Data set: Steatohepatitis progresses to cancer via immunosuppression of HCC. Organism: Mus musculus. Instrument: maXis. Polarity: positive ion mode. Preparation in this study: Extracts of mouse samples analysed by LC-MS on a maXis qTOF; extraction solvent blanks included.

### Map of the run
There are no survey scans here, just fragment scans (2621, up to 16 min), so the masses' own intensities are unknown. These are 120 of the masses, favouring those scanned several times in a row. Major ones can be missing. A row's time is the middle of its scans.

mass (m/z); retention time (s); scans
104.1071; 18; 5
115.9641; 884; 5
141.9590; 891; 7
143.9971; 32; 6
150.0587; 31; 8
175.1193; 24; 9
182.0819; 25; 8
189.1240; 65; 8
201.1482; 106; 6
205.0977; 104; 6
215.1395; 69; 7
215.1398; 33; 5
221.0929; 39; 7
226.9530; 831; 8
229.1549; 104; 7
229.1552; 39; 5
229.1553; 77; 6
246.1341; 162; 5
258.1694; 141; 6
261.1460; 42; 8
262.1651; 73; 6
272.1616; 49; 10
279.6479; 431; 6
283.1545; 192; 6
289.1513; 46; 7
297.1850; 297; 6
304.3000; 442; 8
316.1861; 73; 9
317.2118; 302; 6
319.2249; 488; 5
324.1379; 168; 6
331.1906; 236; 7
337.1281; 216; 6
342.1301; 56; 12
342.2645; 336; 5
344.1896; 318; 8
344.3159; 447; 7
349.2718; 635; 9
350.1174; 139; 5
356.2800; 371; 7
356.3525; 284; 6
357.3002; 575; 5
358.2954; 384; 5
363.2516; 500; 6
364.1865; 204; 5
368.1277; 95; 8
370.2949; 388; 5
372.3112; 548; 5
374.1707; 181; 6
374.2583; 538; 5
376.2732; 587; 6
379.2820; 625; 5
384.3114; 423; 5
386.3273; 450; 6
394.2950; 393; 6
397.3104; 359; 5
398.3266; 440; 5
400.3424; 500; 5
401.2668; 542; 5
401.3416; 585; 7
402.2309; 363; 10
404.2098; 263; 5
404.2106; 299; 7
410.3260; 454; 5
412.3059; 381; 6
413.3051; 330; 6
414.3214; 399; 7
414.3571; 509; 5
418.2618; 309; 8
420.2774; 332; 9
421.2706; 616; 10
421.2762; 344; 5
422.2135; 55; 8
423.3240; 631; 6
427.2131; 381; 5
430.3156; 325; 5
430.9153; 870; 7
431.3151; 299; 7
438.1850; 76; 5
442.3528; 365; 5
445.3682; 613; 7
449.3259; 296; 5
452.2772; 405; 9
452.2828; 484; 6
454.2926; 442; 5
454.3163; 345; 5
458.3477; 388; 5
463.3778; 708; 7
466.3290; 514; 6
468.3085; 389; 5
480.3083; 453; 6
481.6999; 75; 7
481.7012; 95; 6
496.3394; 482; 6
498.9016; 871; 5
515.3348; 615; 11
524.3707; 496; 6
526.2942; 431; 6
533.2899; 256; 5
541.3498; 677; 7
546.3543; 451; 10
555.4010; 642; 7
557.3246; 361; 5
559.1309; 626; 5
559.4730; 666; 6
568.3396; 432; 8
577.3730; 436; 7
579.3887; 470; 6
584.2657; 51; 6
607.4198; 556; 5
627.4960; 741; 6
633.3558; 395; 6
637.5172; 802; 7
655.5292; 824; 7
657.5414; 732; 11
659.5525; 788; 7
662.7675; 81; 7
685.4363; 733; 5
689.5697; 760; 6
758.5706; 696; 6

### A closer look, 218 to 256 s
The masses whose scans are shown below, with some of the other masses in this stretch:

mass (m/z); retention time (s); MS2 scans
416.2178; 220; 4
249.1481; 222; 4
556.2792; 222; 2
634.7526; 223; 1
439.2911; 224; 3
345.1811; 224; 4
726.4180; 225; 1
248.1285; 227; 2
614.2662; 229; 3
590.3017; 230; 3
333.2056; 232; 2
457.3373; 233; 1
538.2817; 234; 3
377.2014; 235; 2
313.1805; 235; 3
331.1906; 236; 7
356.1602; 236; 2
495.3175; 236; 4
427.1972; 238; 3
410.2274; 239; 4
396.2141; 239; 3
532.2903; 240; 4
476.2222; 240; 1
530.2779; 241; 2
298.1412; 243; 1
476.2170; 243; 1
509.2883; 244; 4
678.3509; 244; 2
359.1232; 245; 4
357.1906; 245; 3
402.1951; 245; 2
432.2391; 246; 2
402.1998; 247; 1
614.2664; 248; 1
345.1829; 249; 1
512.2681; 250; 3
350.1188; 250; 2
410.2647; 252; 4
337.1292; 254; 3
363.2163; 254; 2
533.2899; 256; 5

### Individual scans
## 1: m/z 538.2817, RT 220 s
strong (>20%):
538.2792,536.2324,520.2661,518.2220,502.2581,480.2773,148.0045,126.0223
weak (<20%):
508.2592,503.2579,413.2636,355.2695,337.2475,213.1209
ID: Composition C26H45NNaO7S+; not identified further.
Peak formulas, by exact mass:
  m/z 538.2792 precursor
  m/z 520.2661 C26H43NNaO6S+
  m/z 413.2636 C24H38NaO4+
  m/z 337.2475 C22H34NaO+
  m/z 126.0223 C2H8NO3S+

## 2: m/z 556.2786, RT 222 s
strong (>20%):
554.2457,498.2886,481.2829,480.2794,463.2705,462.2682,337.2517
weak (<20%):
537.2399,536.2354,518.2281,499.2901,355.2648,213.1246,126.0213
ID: No confident formula. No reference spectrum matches.

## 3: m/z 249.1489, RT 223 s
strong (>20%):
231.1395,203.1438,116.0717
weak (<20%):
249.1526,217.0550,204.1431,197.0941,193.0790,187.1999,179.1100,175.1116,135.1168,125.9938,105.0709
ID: Composition C15H21O3+; not identified further.
Peak formulas, by exact mass:
  m/z 231.1395 C15H19O2+
  m/z 203.1438 C14H19O+
  m/z 197.0941 C14H13O+
  m/z 175.1116 C12H15O+
  m/z 135.1168 C10H15+
  m/z 105.0709 C8H9+

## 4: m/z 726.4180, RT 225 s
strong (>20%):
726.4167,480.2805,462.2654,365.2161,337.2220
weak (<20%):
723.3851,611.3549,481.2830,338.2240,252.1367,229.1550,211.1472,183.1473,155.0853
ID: No confident formula. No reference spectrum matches.

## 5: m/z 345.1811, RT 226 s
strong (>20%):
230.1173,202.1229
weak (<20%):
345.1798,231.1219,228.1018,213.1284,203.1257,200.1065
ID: Likely formula C19H24N2O4 ([M+H]+, ion C19H25N2O4+).
Ranked candidates for C19H24N2O4 [M+H]+:
  CC(C)C(NC(=O)C=Cc1ccccc1)C(=O)N1CCCC1C(=O)O, p=16%
  O=C(O)C1CCCN1C(=O)C1CCCN1C(=O)CCc1ccccc1 (in silico), p=7%
  other, p=77%
Peak formulas, by exact mass:
  m/z 345.1798 precursor
  m/z 230.1173 C14H16NO2+
  m/z 228.1018 C14H14NO2+
  m/z 213.1284 C15H17O+
  m/z 202.1229 C13H16NO+

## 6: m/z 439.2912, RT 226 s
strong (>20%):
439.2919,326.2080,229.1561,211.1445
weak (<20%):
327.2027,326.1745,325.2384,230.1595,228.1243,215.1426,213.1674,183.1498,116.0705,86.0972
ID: Tentative composition C22H39N4O5+. The call may need more than this one scan.
Peak formulas, by exact mass:
  m/z 439.2919 precursor
  m/z 327.2027 C15H27N4O4+
  m/z 228.1243 C11H18NO4+
  m/z 215.1426 C15H19O+
  m/z 211.1445 C11H19N2O2+
  m/z 183.1498 C10H19N2O+
  m/z 116.0705 C5H10NO2+
  m/z 86.0972 C5H12N+

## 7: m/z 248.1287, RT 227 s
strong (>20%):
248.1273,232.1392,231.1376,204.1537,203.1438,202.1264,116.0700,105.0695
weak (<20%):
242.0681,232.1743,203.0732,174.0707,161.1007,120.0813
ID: Tentative composition C14H18NO3+. Much of the strong signal is not assigned to this ion.

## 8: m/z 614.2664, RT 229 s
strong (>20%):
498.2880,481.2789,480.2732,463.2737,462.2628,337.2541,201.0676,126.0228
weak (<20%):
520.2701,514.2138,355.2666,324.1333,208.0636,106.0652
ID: Tentative composition C26H48NO11S2+. Another ion of the same compound would help confirm this.
Peak formulas, by exact mass:
  m/z 463.2737 C23H43O7S+
  m/z 208.0636 C7H14NO4S+
  m/z 201.0676 C16H9+
  m/z 126.0228 C2H8NO3S+
  m/z 106.0652 C7H8N+

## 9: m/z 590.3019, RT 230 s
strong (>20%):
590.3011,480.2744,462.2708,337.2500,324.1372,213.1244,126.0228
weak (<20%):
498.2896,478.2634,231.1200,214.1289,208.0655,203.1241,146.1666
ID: Likely formula C29H43N5O6S ([M+H]+, ion C29H44N5O6S+).
Ranked candidates for C29H43N5O6S [M+H]+:
  CSCCC(NC(=O)C(N)C(C)C)C(=O)NC(Cc1ccccc1)C(=O)N1CCCC1C(=O)N1CCCC1C(=O)O (in silico), p=10%
  other, p=90%
Peak formulas, by exact mass:
  m/z 590.3011 precursor
  m/z 213.1244 C10H17N2O3+
  m/z 146.1666 C7H20N3+
  m/z 126.0228 C2H8NO3S+

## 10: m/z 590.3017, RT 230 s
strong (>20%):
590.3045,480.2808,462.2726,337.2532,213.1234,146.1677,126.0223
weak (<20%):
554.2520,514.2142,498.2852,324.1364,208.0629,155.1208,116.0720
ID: Likely formula C29H43N5O6S ([M+H]+, ion C29H44N5O6S+). This scan alone may not settle the call.
Peak formulas, by exact mass:
  m/z 590.3045 precursor
  m/z 213.1234 C10H17N2O3+
  m/z 126.0223 C2H8NO3S+
  m/z 116.0720 C5H10NO2+

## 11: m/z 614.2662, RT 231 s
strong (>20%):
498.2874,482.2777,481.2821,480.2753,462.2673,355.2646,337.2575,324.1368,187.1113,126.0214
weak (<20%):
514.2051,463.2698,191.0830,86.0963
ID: Tentative composition C26H48NO11S2+. Another ion of the same compound would help confirm this.
Peak formulas, by exact mass:
  m/z 481.2821 C23H45O8S+
  m/z 324.1368 C23H18NO+
  m/z 187.1113 C13H15O+
  m/z 126.0214 C2H8NO3S+
  m/z 86.0963 C5H12N+

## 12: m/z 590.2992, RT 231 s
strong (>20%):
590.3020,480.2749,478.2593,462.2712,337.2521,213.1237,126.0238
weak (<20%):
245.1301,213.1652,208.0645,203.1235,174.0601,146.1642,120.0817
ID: Likely formula C29H43N5O6S ([M+H]+, ion C29H44N5O6S+). Likely class: Polypeptides.
Ranked candidates for C29H43N5O6S [M+H]+:
  CSCCC(NC(=O)C(N)C(C)C)C(=O)NC(Cc1ccccc1)C(=O)N1CCCC1C(=O)N1CCCC1C(=O)O (in silico), p=10%
  other, p=90%
Peak formulas, by exact mass:
  m/z 590.3020 precursor
  m/z 213.1237 C10H17N2O3+
  m/z 146.1642 C7H20N3+
  m/z 120.0817 C8H10N+

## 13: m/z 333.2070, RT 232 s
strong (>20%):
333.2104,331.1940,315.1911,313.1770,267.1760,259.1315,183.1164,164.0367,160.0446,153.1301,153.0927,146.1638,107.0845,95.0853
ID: Tentative composition C20H29O4+. Much of the strong signal is not assigned to this ion.

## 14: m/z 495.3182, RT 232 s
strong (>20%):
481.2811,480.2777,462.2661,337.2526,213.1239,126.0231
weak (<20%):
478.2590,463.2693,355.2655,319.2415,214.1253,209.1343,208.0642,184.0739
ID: Tentative composition C25H43N4O6+. Much of the strong signal is not assigned to this ion.

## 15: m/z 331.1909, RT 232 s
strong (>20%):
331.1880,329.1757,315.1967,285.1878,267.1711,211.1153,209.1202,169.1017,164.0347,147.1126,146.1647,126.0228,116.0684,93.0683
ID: Precursor loses CH2O2 to 285.1878. Low-mass fragments fit 146.1647 C7H20N3+. No confident formula. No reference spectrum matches.

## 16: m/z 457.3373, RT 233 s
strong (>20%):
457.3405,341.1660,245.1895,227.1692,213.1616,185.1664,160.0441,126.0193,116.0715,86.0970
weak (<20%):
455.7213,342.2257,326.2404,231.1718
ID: Likely formula C23H44N4O5 ([M+H]+, ion C23H45N4O5+). This scan alone may not settle the call.
Peak formulas, by exact mass:
  m/z 457.3405 precursor
  m/z 342.2257 C18H32NO5+
  m/z 326.2404 C17H32N3O3+
  m/z 245.1895 C17H25O+
  m/z 185.1664 C10H21N2O+
  m/z 126.0193 C5H4NO3+
  m/z 116.0715 C5H10NO2+
  m/z 86.0970 C5H12N+

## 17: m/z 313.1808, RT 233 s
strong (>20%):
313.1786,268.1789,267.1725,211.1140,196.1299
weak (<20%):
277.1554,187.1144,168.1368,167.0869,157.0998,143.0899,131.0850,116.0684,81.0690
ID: Likely formula C20H24O3 ([M+H]+, ion C20H25O3+).

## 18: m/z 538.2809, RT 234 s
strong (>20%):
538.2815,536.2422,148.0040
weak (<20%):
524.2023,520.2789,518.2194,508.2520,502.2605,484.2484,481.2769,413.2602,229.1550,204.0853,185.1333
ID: Composition C26H45NNaO7S+; not identified further. Likely class: Steroids and steroid derivatives.
Peak formulas, by exact mass:
  m/z 538.2815 precursor
  m/z 229.1550 C14H22NaO+
  m/z 185.1333 C14H17+

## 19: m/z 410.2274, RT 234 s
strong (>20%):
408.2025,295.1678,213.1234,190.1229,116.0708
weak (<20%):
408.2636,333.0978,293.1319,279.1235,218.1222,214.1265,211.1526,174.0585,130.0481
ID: Tentative composition C20H32N3O6+.
Ranked candidates for C20H31N3O6 [M+H]+:
  CC(C)(C)OC(=O)N1CCCC1C(=O)N1CCCC1C(=O)N1CCCC1C(=O)O, p=38%
  other, p=62%
Peak formulas, by exact mass:
  m/z 279.1235 C15H19O5+
  m/z 213.1234 C10H17N2O3+
  m/z 190.1229 C12H16NO+
  m/z 130.0481 C5H8NO3+
  m/z 116.0708 C5H10NO2+

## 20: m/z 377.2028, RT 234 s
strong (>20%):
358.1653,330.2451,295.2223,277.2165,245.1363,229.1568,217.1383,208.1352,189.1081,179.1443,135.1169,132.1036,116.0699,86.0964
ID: Low-mass fragments fit 116.0699 C5H10NO2+, 86.0964 C5H12N+. No confident formula. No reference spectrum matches.

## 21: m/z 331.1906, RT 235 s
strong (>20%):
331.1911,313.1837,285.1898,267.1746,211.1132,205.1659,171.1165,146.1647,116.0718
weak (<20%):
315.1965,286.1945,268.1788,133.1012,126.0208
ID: Likely formula C20H26O4 ([M+H]+, ion C20H27O4+).

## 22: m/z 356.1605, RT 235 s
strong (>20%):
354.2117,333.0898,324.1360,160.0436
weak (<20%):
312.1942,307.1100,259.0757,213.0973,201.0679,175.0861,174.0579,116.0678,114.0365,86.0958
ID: Precursor loses CH4O to 324.1360. Low-mass fragments fit 86.0958 C5H12N+. No confident formula. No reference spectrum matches.

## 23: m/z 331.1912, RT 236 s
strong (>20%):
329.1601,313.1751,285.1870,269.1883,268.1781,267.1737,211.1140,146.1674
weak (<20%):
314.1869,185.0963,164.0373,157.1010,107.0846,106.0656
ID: Likely formula C20H26O4 ([M+H]+, ion C20H27O4+).

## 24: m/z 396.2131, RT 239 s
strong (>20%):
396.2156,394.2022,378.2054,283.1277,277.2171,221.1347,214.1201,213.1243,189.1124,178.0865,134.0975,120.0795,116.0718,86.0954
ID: Low-mass fragments fit 116.0718 C5H10NO2+, 86.0954 C5H12N+. No confident formula. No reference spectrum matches.

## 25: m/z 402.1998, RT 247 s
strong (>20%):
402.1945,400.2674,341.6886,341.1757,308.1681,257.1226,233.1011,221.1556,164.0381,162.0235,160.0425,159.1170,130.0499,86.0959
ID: Low-mass fragments fit 159.1170 C12H15+, 86.0959 C5H12N+. No confident formula. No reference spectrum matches.

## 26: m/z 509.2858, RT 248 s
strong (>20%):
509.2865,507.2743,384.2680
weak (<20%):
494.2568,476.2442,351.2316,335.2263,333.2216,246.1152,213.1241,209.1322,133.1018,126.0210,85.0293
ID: Tentative composition C23H45N2O8S+. This scan alone may not settle the call.
Ranked candidates for C23H44N2O8S [M+H]+:
  C[N+](C)(C)CC(CC(=O)[O-])OC(=O)CCCCCCCCCCCCC(=O)NCCS(=O)(=O)O (in silico), p=10%
  other, p=90%
Peak formulas, by exact mass:
  m/z 509.2865 precursor
  m/z 335.2263 C17H35O4S+
  m/z 246.1152 C11H20NO3S+
  m/z 213.1241 C10H17N2O3+
  m/z 133.1018 C10H13+
  m/z 126.0210 C2H8NO3S+
  m/z 85.0293 C4H5O2+

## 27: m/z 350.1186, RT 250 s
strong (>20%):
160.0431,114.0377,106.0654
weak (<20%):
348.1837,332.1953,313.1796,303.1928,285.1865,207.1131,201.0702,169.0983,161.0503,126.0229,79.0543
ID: Tentatively Ampicillin, CC1(C)SC2C(NC(=O)C(N)c3ccccc3)C(=O)N2C1C(=O)O or a related isomer (C16H19N3O4S, [M+H]+).
Peak formulas, by exact mass:
  m/z 207.1131 C11H15N2O2+
  m/z 201.0702 C8H13N2O2S+
  m/z 169.0983 C8H13N2O2+
  m/z 160.0431 C6H10NO2S+
  m/z 126.0229 C2H8NO3S+
  m/z 114.0377 C5H8NS+
  m/z 106.0654 C7H8N+
  m/z 79.0543 C6H7+

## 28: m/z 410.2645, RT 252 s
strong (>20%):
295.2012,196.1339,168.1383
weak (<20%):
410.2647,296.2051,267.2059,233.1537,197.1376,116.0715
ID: Likely formula C21H35N3O5 ([M+H]+, ion C21H36N3O5+).
Peak formulas, by exact mass:
  m/z 410.2647 precursor
  m/z 295.2012 C16H27N2O3+
  m/z 267.2059 C15H27N2O2+
  m/z 196.1339 C11H18NO2+
  m/z 168.1383 C10H18NO+
  m/z 116.0715 C5H10NO2+

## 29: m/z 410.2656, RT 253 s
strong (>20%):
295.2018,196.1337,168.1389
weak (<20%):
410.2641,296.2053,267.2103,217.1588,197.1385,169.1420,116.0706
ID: Likely formula C21H35N3O5 ([M+H]+, ion C21H36N3O5+). Likely class: Carboxylic acids and derivatives.
Peak formulas, by exact mass:
  m/z 410.2641 precursor
  m/z 295.2018 C16H27N2O3+
  m/z 267.2103 C20H27+
  m/z 196.1337 C11H18NO2+
  m/z 168.1389 C10H18NO+
  m/z 116.0706 C5H10NO2+

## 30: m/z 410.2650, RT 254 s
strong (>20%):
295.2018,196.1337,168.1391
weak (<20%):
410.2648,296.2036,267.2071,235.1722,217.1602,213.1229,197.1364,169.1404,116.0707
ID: Likely formula C21H35N3O5 ([M+H]+, ion C21H36N3O5+). Likely class: Carboxylic acids and derivatives.
Peak formulas, by exact mass:
  m/z 410.2648 precursor
  m/z 295.2018 C16H27N2O3+
  m/z 267.2071 C15H27N2O2+
  m/z 217.1602 C15H21O+
  m/z 196.1337 C11H18NO2+
  m/z 168.1391 C10H18NO+
  m/z 116.0707 C5H10NO2+

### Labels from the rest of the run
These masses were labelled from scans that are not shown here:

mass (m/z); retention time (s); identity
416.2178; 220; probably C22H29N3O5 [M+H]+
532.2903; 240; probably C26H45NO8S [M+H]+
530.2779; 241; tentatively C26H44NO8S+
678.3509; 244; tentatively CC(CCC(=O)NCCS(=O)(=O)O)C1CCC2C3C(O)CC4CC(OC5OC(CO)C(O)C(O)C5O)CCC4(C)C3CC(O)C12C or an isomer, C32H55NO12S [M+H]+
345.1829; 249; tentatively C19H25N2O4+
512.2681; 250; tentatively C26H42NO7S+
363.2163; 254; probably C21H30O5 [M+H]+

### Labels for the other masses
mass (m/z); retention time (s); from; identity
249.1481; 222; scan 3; C15H21O3+
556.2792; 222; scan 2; not assigned
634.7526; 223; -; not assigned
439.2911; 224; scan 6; tentatively C22H39N4O5+
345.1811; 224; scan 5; probably C19H24N2O4 [M+H]+
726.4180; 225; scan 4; not assigned
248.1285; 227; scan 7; tentatively C14H18NO3+ (the spectrum may be mixed)
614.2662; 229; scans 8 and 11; tentatively C26H48NO11S2+
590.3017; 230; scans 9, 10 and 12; probably C29H43N5O6S [M+H]+
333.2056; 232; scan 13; tentatively C20H29O4+ (the spectrum may be mixed)
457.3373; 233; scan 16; probably C23H44N4O5 [M+H]+
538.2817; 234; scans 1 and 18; C26H45NNaO7S+
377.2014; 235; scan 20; not assigned
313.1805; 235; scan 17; probably C20H24O3 [M+H]+
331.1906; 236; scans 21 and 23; probably C20H26O4 [M+H]+
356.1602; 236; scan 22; not assigned
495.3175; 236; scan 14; tentatively C25H43N4O6+ (the spectrum may be mixed)
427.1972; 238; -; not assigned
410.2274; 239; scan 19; tentatively C20H32N3O6+
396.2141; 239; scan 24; not assigned
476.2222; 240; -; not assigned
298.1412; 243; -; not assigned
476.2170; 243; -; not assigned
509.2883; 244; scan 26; tentatively C23H45N2O8S+
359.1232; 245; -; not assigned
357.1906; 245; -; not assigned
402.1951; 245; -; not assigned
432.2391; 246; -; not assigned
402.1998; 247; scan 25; not assigned
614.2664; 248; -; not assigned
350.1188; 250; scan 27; tentatively Ampicillin or an isomer, C16H19N3O4S [M+H]+
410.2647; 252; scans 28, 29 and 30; probably C21H35N3O5 [M+H]+
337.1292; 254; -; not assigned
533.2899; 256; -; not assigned